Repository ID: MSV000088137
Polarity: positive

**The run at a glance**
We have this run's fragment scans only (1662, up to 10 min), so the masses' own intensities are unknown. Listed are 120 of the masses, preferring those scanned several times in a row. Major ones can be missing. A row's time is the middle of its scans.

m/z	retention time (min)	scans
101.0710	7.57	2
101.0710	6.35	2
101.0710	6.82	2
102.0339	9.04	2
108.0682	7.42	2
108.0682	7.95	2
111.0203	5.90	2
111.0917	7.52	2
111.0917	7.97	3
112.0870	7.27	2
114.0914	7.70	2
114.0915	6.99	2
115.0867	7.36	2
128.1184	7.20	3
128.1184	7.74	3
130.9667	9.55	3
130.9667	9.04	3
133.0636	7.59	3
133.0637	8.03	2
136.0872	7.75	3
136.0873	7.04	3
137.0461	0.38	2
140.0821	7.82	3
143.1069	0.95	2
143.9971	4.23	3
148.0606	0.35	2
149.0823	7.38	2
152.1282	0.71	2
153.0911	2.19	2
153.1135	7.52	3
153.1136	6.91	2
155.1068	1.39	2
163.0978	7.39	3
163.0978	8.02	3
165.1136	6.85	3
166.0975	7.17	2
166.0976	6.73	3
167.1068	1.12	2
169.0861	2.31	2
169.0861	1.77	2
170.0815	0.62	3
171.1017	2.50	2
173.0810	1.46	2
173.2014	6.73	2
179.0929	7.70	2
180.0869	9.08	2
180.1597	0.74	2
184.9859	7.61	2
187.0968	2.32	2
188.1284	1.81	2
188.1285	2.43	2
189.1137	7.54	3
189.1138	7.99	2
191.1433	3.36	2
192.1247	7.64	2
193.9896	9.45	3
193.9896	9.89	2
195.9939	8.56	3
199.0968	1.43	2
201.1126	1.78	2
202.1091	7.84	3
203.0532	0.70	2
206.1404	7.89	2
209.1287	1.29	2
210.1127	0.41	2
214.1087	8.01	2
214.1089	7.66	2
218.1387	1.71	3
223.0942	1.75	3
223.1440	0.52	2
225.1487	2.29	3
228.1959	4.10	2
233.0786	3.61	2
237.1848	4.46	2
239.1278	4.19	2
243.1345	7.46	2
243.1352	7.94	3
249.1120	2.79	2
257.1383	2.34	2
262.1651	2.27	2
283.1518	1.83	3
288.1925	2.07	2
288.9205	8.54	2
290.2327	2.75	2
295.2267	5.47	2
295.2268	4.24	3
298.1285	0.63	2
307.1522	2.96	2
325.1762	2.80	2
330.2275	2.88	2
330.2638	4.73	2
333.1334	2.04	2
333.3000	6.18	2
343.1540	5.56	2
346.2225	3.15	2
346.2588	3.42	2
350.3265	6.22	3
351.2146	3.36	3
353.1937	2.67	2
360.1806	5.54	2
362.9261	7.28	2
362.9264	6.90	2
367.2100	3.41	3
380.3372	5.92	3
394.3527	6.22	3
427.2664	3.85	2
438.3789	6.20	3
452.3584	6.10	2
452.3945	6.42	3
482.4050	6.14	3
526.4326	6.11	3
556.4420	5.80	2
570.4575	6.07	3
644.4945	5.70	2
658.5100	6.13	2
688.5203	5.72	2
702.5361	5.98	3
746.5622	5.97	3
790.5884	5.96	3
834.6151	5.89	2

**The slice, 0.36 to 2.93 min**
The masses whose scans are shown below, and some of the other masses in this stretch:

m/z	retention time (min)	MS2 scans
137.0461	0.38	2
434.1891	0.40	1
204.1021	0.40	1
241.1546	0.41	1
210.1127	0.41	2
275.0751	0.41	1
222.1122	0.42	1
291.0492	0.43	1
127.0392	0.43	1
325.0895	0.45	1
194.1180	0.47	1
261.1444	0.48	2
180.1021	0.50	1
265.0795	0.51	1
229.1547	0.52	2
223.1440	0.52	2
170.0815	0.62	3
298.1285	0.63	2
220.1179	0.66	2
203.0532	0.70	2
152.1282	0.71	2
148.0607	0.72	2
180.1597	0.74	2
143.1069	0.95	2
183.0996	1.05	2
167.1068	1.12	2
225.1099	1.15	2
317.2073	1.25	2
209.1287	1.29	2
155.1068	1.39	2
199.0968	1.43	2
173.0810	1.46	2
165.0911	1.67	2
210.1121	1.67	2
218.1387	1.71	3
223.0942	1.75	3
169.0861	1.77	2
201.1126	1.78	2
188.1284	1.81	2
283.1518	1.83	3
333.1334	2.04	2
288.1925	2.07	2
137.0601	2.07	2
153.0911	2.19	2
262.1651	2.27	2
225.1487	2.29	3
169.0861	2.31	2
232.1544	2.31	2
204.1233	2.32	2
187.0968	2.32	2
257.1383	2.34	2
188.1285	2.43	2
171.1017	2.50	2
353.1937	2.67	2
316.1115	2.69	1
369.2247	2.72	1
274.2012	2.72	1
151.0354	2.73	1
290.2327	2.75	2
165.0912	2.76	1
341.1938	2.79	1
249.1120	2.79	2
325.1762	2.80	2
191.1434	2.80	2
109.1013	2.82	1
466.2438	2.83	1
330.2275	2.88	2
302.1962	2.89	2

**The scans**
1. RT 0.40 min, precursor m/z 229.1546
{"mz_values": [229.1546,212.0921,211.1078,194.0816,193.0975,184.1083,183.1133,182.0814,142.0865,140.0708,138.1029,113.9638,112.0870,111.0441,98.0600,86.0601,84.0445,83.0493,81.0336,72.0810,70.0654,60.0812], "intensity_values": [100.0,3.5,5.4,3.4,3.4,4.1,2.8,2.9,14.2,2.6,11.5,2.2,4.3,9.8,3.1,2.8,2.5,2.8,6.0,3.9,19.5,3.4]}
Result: Tentative composition C11H21N2O3+.
Peaks:
- m/z 229.1546 C11H21N2O3+ precursor
- m/z 183.1133 C9H15N2O2+ loss of C2H6O
- m/z 142.0865 C7H12NO2+ loss of C4H9NO
- m/z 140.0708 C7H10NO2+ loss of C4H11NO
- m/z 111.0441 C6H7O2+
- m/z 98.0600 C5H8NO+
- m/z 86.0601 C4H8NO+
- m/z 84.0445 C4H6NO+
- m/z 83.0493 C5H7O+
- m/z 81.0336 C5H5O+
- m/z 72.0810 C4H10N+
- m/z 70.0654 C4H8N+
- m/z 60.0812 C3H10N+

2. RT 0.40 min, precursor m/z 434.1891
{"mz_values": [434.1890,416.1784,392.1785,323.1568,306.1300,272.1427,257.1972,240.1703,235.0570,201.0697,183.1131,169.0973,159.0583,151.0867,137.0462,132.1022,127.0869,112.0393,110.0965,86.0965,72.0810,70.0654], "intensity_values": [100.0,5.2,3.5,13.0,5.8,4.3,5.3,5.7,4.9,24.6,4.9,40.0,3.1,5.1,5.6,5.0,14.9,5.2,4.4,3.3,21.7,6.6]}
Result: C17H32N5O4S2+; most likely C17H31N5O4S2 as [M+H]+. No structure assigned.
Peaks:
- m/z 434.1890 C17H32N5O4S2+ precursor
- m/z 416.1784 C17H30N5O3S2+ loss of H2O
- m/z 392.1785 C15H30N5O3S2+ loss of C2H2O
- m/z 323.1568 C12H27N4O2S2+
- m/z 306.1300 C12H24N3O2S2+
- m/z 272.1427 C12H22N3O2S+
- m/z 257.1972 C12H25N4O2+
- m/z 240.1703 C12H22N3O2+
- m/z 183.1131 C9H15N2O2+
- m/z 169.0973 C8H13N2O2+
- m/z 159.0583 C6H11N2OS+
- m/z 151.0867 C8H11N2O+
- m/z 132.1022 C6H14NO2+
- m/z 127.0869 C6H11N2O+
- m/z 112.0393 C5H6NO2+
- m/z 110.0965 C7H12N+
- m/z 86.0965 C5H12N+
- m/z 72.0810 C4H10N+
- m/z 70.0654 C4H8N+

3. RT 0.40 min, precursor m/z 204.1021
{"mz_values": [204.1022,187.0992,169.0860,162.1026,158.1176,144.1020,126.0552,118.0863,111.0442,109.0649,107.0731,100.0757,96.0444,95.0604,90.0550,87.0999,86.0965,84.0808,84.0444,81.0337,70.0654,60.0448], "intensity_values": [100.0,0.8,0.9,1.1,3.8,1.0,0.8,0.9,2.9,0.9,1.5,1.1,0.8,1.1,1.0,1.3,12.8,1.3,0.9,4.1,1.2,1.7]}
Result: Tentative composition C12H14NO2+.

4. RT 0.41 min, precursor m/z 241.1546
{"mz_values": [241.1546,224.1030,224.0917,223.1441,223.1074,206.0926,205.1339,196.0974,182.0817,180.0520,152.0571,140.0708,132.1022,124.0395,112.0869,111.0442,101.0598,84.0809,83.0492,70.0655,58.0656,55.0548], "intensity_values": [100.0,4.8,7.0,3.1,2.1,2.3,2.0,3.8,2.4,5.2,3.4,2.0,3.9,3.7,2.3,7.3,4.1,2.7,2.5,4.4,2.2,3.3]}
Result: Tentative composition C12H21N2O3+. A better scan would help confirm this.
Peaks:
- m/z 241.1546 C12H21N2O3+ precursor
- m/z 223.1441 C12H19N2O2+ loss of H2O
- m/z 205.1339 C12H17N2O+ loss of 2 H2O
- m/z 196.0974 C10H14NO3+ loss of C2H7N
- m/z 182.0817 C9H12NO3+ loss of C3H9N
- m/z 140.0708 C7H10NO2+
- m/z 132.1022 C6H14NO2+
- m/z 124.0395 C6H6NO2+
- m/z 111.0442 C6H7O2+
- m/z 101.0598 C5H9O2+
- m/z 84.0809 C5H10N+
- m/z 83.0492 C5H7O+
- m/z 70.0655 C4H8N+
- m/z 58.0656 C3H8N+
- m/z 55.0548 C4H7+

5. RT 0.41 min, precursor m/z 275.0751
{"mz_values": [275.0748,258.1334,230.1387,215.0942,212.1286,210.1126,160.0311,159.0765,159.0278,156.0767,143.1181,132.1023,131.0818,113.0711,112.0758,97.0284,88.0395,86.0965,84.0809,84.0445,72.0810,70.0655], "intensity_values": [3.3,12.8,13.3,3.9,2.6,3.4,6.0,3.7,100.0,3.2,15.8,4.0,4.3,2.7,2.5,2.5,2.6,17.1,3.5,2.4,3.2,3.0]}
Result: Tentatively Deoxyinosine, O=c1[nH]cnc2c1ncn2C1CC(O)C(CO)O1 (C10H12N4O4, [M+Na]+). Class: Purine nucleosides.
Peaks:
- m/z 275.0748 C10H12N4NaO4+ precursor
- m/z 159.0278 C5H4N4NaO+
Possible structures for C10H12N4O4 [M+Na]+ (probability):
- Deoxyinosine, O=c1[nH]cnc2c1ncn2C1CC(O)C(CO)O1: 0.70
- none of these: 0.30

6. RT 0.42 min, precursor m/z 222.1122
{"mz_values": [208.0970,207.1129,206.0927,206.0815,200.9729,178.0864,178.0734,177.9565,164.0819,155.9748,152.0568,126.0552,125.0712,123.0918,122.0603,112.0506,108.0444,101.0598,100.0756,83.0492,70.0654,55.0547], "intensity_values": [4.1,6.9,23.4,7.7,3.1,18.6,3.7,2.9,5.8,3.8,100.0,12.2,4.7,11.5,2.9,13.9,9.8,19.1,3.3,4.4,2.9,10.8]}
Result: Ion formula C12H16NO3+; adduct and structure open. A better scan would help confirm this. Some main peaks are unassigned, so the spectrum may be mixed.

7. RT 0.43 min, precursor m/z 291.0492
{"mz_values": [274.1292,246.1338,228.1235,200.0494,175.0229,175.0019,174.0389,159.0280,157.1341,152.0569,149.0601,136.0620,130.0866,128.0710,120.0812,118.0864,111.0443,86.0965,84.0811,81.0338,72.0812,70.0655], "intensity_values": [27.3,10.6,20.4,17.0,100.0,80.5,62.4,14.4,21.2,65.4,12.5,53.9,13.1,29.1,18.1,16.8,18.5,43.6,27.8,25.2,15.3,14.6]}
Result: Elutes with scan 5, and the two masses fit one molecule, C10H12N4O4, as [M+Na]+ there and [M+K]+ here. Tentatively Deoxyinosine, O=c1[nH]cnc2c1ncn2C1CC(O)C(CO)O1 or a related isomer (C10H12N4O4, [M+K]+). This ion alone may not settle the call.
Peaks:
- m/z 174.0389 C4H6N4O4+•
- m/z 128.0710 C6H10NO2+
- m/z 120.0812 C8H10N+
- m/z 111.0443 C6H7O2+
- m/z 84.0811 C5H10N+
- m/z 81.0338 C5H5O+
- m/z 72.0812 C4H10N+
- m/z 70.0655 C4H8N+

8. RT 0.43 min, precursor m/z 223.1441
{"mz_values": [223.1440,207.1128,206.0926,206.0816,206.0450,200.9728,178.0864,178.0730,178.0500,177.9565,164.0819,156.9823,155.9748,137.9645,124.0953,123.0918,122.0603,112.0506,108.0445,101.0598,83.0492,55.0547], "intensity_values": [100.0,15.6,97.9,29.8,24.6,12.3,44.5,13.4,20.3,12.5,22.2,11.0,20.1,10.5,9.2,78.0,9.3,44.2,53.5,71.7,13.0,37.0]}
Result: Ion formula C12H19N2O2+; adduct and structure open.

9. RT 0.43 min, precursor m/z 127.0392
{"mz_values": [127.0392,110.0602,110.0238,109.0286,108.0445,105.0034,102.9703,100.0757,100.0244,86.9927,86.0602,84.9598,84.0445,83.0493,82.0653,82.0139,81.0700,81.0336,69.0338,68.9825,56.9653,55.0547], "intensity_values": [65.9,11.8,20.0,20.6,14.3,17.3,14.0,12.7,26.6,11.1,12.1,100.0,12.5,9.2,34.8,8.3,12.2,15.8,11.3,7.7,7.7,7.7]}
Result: Tentative composition C6H7O3+. A better scan would help confirm this. Some main peaks are unassigned, so the spectrum may be mixed.

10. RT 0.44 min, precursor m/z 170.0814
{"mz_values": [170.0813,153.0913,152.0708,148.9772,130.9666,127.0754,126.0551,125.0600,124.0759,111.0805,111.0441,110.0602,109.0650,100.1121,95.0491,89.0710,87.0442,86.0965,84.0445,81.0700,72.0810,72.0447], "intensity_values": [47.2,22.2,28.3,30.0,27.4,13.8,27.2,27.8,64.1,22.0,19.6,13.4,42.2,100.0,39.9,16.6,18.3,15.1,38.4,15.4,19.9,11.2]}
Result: Ion formula C8H12NO3+; adduct and structure open.
Peaks:
- m/z 170.0813 C8H12NO3+ precursor
- m/z 152.0708 C8H10NO2+ loss of H2O
- m/z 127.0754 C7H11O2+ loss of HNCO
- m/z 126.0551 C6H8NO2+ loss of C2H4O
- m/z 125.0600 C7H9O2+ loss of CH3NO
- m/z 124.0759 C7H10NO+ loss of CH2O2
- m/z 111.0805 C7H11O+ loss of CHNO2
- m/z 111.0441 C6H7O2+ loss of C2H5NO
- m/z 110.0602 C6H8NO+ loss of C2H4O2
- m/z 109.0650 C7H9O+ loss of CH3NO2
- m/z 95.0491 C6H7O+ loss of C2H5NO2
- m/z 87.0442 C4H7O2+ loss of C4H5NO
- m/z 86.0965 C5H12N+ loss of C3O3
- m/z 84.0445 C4H6NO+ loss of C4H6O2
- m/z 81.0700 C6H9+ loss of C2H3NO3
- m/z 72.0810 C4H10N+ loss of C4H2O3
- m/z 72.0447 C3H6NO+ loss of C5H6O2

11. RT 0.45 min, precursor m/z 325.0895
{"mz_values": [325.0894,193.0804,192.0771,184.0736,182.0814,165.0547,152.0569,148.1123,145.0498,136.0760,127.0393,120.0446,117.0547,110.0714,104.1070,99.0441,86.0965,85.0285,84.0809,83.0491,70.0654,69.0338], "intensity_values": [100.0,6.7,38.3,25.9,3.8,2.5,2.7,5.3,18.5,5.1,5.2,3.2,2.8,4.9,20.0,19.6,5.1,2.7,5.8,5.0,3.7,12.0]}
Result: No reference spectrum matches. Formula: undetermined. Low-mass fragments fit 145.0498 C6H9O4+, 136.0760 C8H10NO+, 127.0393 C6H7O3+, 117.0547 C5H9O3+, 110.0714 C5H8N3+, 104.1070 C5H14NO+, 99.0441 C5H7O2+, 86.0965 C5H12N+, 85.0285 C4H5O2+, 84.0809 C5H10N+, 83.0491 C5H7O+, 70.0654 C4H8N+, 69.0338 C4H5O+. Commonly read as 104.1070 (choline), 84.0809 (lysine or pipecolate immonium), though other structures fit.

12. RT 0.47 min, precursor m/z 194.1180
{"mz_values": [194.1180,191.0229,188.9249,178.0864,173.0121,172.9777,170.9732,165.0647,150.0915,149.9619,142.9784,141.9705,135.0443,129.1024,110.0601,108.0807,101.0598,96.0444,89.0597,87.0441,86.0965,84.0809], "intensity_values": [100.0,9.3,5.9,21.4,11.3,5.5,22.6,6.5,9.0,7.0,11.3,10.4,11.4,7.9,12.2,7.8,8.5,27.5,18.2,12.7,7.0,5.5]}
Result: Tentative composition C11H16NO2+.
Peaks:
- m/z 194.1180 C11H16NO2+ precursor
- m/z 178.0864 C10H12NO2+ loss of CH4
- m/z 150.0915 C9H12NO+ loss of C2H4O
- m/z 135.0443 C8H7O2+ loss of C3H9N
- m/z 110.0601 C6H8NO+ loss of C5H8O
- m/z 108.0807 C7H10N+ loss of C4H6O2
- m/z 101.0598 C5H9O2+ loss of C6H7N
- m/z 96.0444 C5H6NO+ loss of C6H10O
- m/z 87.0441 C4H7O2+
- m/z 86.0965 C5H12N+
- m/z 84.0809 C5H10N+

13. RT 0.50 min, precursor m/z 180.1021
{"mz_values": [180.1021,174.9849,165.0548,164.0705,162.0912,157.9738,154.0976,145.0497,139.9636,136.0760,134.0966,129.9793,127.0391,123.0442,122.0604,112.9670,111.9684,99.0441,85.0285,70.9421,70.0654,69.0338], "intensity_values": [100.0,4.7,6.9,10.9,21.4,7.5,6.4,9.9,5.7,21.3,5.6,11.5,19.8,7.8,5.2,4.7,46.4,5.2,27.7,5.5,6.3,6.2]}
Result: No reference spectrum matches. Formula: undetermined. Mass differences fit H2O to 162.0912, CH2O2 to 134.0966. Low-mass fragments fit 136.0760 C8H10NO+, 134.0966 C9H12N+, 123.0442 C7H7O2+, 122.0604 C7H8NO+, 99.0441 C5H7O2+, 85.0285 C4H5O2+, 70.0654 C4H8N+, 69.0338 C4H5O+. Commonly read as 136.0760 (tyrosine immonium), though other structures fit.

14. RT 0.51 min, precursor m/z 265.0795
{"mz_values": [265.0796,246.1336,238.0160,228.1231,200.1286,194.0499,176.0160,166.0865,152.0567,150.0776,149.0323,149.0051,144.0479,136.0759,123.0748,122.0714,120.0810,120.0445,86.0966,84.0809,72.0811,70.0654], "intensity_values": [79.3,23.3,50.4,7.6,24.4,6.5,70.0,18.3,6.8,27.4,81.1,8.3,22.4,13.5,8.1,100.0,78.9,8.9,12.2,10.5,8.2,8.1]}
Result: Ion formula C10H14N2NaO5+; adduct and structure open.

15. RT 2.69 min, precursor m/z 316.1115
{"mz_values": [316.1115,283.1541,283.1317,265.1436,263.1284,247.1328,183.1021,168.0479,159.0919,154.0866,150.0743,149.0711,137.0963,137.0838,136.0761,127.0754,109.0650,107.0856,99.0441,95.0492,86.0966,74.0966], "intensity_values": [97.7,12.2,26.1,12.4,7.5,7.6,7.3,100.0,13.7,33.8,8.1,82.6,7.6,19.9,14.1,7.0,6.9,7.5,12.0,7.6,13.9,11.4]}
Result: [M+H]+ of C16H17N3O2S, probably Omeprazole 4-desmethylthioether, COc1ccc2nc(SCc3[nH]cc(C)c(=O)c3C)[nH]c2c1. Class: Benzimidazoles.
Peaks:
- m/z 316.1115 C16H18N3O2S+ precursor
- m/z 283.1317 C16H17N3O2+•
- m/z 168.0479 C8H10NOS+ (*SCc1[nH]cc(C)c(=O)c1C)
- m/z 159.0919 C10H11N2+
- m/z 154.0866 C8H12NO2+
- m/z 149.0711 C8H9N2O+ (*c1nc2ccc(OC)cc2[nH]1)
- m/z 137.0963 C9H13O+
- m/z 137.0838 C8H11NO+•
- m/z 136.0761 C8H10NO+ (*Cc1[nH]cc(C)c(=O)c1C)
- m/z 127.0754 C7H11O2+
- m/z 109.0650 C7H9O+
- m/z 107.0856 C8H11+
- m/z 99.0441 C5H7O2+
- m/z 95.0492 C6H7O+
- m/z 86.0966 C5H12N+
- m/z 74.0966 C4H12N+
Possible structures for C16H17N3O2S [M+H]+ (probability):
- Omeprazole 4-desmethylthioether, COc1ccc2nc(SCc3[nH]cc(C)c(=O)c3C)[nH]c2c1: 0.87
- none of these: 0.13

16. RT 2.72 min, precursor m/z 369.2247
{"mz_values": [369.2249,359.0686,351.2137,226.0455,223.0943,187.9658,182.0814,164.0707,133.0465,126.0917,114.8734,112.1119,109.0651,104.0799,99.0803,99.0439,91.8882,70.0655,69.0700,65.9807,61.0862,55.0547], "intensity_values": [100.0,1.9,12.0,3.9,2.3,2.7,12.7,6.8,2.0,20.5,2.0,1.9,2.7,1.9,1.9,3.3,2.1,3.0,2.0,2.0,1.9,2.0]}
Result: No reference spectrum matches. Formula: undetermined. Mass differences fit H2O to 351.2137. Low-mass fragments fit 126.0917 C7H12NO+, 112.1119 C7H14N+, 109.0651 C7H9O+, 99.0803 C6H11O+, 99.0439 C5H7O2+, 70.0655 C4H8N+, 69.0700 C5H9+, 55.0547 C4H7+.

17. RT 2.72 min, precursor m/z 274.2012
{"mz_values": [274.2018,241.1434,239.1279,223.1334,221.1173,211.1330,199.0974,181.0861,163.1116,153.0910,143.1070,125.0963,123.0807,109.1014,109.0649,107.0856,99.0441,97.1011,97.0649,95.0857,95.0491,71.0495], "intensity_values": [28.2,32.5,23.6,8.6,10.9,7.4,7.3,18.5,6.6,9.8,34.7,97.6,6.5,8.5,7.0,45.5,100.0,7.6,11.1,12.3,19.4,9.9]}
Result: C14H28NO4+; most likely C14H24O4 as [M+NH4]+. No structure assigned.
Peaks:
- m/z 274.2018 C14H28NO4+ precursor
- m/z 211.1330 C12H19O3+
- m/z 163.1116 C11H15O+
- m/z 143.1070 C8H15O2+
- m/z 125.0963 C8H13O+
- m/z 123.0807 C8H11O+
- m/z 109.1014 C8H13+
- m/z 109.0649 C7H9O+
- m/z 107.0856 C8H11+
- m/z 99.0441 C5H7O2+
- m/z 97.1011 C7H13+
- m/z 97.0649 C6H9O+
- m/z 95.0857 C7H11+
- m/z 95.0491 C6H7O+
- m/z 71.0495 C4H7O+

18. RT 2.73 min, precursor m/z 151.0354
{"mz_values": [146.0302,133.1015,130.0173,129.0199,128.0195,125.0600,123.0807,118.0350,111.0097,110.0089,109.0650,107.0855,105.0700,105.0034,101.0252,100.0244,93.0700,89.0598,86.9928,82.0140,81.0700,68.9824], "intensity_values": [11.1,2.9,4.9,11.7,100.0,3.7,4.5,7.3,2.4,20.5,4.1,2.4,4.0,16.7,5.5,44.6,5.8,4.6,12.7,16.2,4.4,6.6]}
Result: Likely magnesium adduct ion: MgC5H7N2O2+.

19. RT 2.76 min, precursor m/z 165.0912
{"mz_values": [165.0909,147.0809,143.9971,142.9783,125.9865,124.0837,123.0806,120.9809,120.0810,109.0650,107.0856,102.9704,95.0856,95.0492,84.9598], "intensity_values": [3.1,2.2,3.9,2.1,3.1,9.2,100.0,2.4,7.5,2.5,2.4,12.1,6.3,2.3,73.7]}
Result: C10H13O2+; most likely C10H12O2 as [M+H]+. No structure assigned.
Peaks:
- m/z 165.0909 C10H13O2+ precursor
- m/z 123.0806 C8H11O+ loss of C2H2O
- m/z 95.0856 C7H11+ loss of C3H2O2

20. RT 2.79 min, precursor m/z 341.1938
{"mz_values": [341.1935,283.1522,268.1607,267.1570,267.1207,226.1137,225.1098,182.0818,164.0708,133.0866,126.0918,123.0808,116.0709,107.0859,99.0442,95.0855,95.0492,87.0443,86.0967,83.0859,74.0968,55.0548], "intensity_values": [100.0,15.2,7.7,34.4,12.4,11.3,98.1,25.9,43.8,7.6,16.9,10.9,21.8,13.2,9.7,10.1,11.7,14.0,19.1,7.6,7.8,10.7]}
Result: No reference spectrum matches. Formula: undetermined. Low-mass fragments fit 133.0866 C6H13O3+, 126.0918 C7H12NO+, 123.0808 C8H11O+, 116.0709 C5H10NO2+, 107.0859 C8H11+, 99.0442 C5H7O2+, 95.0855 C7H11+, 95.0492 C6H7O+, 87.0443 C4H7O2+, 86.0967 C5H12N+, 83.0859 C6H11+, 74.0968 C4H12N+, 55.0548 C4H7+. Commonly read as 86.0967 (leucine or isoleucine immonium), though other structures fit.

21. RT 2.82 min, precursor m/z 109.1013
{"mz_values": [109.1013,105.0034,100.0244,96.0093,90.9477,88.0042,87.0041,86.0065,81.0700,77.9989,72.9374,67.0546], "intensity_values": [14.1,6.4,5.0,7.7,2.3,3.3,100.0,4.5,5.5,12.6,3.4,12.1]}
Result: Ion formula C8H13+; adduct and structure open. A better scan would help confirm this. Some main peaks are unassigned, so the spectrum may be mixed.

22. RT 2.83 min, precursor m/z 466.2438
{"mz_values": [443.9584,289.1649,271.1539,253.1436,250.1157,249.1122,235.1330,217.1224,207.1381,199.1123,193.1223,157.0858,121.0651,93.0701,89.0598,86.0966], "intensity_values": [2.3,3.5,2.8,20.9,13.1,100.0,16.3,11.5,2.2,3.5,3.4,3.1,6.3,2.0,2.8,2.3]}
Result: Tentative composition C24H36NO8+.
Peaks:
- m/z 253.1436 C14H21O4+
- m/z 249.1122 C14H17O4+
- m/z 235.1330 C14H19O3+
- m/z 217.1224 C14H17O2+
- m/z 121.0651 C8H9O+

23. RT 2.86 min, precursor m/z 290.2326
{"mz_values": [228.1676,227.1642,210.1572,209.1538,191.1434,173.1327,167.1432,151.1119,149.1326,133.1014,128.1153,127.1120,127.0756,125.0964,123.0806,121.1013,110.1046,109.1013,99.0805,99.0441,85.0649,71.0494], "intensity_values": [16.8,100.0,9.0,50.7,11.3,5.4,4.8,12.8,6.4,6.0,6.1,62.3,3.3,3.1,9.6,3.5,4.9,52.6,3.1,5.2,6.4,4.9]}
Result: C15H32NO4+; most likely C15H28O4 as [M+NH4]+. No structure assigned.
Peaks:
- m/z 227.1642 C13H23O3+
- m/z 209.1538 C13H21O2+
- m/z 191.1434 C13H19O+
- m/z 173.1327 C13H17+
- m/z 151.1119 C10H15O+
- m/z 149.1326 C11H17+
- m/z 133.1014 C10H13+
- m/z 127.1120 C8H15O+
- m/z 123.0806 C8H11O+
- m/z 109.1013 C8H13+
- m/z 99.0441 C5H7O2+
- m/z 85.0649 C5H9O+
- m/z 71.0494 C4H7O+

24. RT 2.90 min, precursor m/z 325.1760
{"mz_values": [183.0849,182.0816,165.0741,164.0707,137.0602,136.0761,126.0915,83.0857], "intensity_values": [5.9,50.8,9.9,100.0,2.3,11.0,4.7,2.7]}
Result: Tentative composition C16H25N2O5+. This ion alone may not settle the call.
Peaks:
- m/z 182.0816 C9H12NO3+
- m/z 164.0707 C9H10NO2+
- m/z 136.0761 C8H10NO+
- m/z 126.0915 C7H12NO+

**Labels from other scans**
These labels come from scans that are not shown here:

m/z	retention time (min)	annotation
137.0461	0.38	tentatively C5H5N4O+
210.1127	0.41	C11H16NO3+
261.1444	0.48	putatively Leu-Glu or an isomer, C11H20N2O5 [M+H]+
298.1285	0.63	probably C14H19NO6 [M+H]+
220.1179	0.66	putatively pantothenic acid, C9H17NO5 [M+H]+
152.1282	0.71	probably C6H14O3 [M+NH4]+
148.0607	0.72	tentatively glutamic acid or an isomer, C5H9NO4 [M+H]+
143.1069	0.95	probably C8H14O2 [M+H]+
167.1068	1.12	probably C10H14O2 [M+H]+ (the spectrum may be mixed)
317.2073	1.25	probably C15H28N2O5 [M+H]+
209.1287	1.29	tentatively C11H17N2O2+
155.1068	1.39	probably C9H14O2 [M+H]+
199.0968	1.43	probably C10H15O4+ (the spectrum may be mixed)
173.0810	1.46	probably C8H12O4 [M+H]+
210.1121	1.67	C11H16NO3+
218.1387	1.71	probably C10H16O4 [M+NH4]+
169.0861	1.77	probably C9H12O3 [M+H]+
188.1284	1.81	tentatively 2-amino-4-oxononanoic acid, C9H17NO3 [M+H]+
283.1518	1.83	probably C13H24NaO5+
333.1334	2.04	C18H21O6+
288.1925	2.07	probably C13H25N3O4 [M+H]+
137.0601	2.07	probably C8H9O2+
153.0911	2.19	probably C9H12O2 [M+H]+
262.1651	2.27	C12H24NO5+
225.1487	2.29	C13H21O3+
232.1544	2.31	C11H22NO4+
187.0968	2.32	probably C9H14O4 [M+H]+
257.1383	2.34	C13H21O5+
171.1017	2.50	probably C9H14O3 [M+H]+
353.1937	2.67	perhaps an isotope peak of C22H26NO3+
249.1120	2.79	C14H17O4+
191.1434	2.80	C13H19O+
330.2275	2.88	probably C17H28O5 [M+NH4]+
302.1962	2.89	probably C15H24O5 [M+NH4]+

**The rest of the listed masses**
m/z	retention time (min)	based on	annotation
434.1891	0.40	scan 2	probably C17H31N5O4S2 [M+H]+
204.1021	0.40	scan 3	tentatively C12H14NO2+
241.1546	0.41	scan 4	tentatively C12H21N2O3+
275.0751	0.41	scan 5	tentatively Deoxyinosine, C10H12N4O4 [M+Na]+
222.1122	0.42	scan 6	probably C12H16NO3+ (the spectrum may be mixed)
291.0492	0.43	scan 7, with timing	probably [M+K]+ of the molecule that gives 275.0751 (tentatively Deoxyinosine)
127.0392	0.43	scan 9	tentatively C6H7O3+ (the spectrum may be mixed)
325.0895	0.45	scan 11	not assigned
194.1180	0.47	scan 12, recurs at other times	tentatively C11H16NO2+ (perhaps background, or a peak's tail)
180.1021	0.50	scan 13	not assigned
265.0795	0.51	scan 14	probably C10H14N2NaO5+
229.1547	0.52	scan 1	tentatively C11H21N2O3+
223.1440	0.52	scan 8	probably C12H19N2O2+
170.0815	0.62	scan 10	C8H12NO3+
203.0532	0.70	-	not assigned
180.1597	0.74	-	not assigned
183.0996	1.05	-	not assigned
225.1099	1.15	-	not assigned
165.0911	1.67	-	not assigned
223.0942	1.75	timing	probably [M+Na]+ of the molecule that gives 218.1387 (C10H16O4)
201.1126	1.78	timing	probably [M+H]+ of the molecule that gives 218.1387 (C10H16O4)
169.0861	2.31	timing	probably [M+H-H2O]+ of the molecule that gives 187.0968 (C9H14O4)
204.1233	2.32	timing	probably [M+NH4]+ of the molecule that gives 187.0968 (C9H14O4)
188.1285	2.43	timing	probably [M+NH4]+ of the molecule that gives 171.1017 (C9H14O3)
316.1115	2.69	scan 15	likely Omeprazole 4-desmethylthioether, C16H17N3O2S [M+H]+
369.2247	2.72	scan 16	not assigned
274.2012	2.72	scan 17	probably C14H24O4 [M+NH4]+
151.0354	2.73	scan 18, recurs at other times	probably a magnesium adduct ion (perhaps background, or a peak's tail)
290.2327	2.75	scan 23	probably C15H28O4 [M+NH4]+
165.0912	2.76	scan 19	probably C10H12O2 [M+H]+
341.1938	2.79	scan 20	not assigned
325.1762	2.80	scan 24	tentatively C16H25N2O5+
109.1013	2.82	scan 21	probably C8H13+ (the spectrum may be mixed)
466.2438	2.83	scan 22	tentatively C24H36NO8+

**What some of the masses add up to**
- At 0.41 min, 2 masses probably come from one molecule, tentatively Deoxyinosine (C10H12N4O4): 275.0751 [M+Na]+ and 291.0492 [M+K]+.
- At 1.71 min, 3 masses probably come from one molecule, C10H16O4: 218.1387 [M+NH4]+, 201.1126 [M+H]+ and 223.0942 [M+Na]+.
- At 2.32 min, 3 masses probably come from one molecule, C9H14O4: 187.0968 [M+H]+, 204.1233 [M+NH4]+ and 169.0861 [M+H-H2O]+.
- At 2.50 min, 2 masses probably come from one molecule, C9H14O3: 171.1017 [M+H]+ and 188.1285 [M+NH4]+.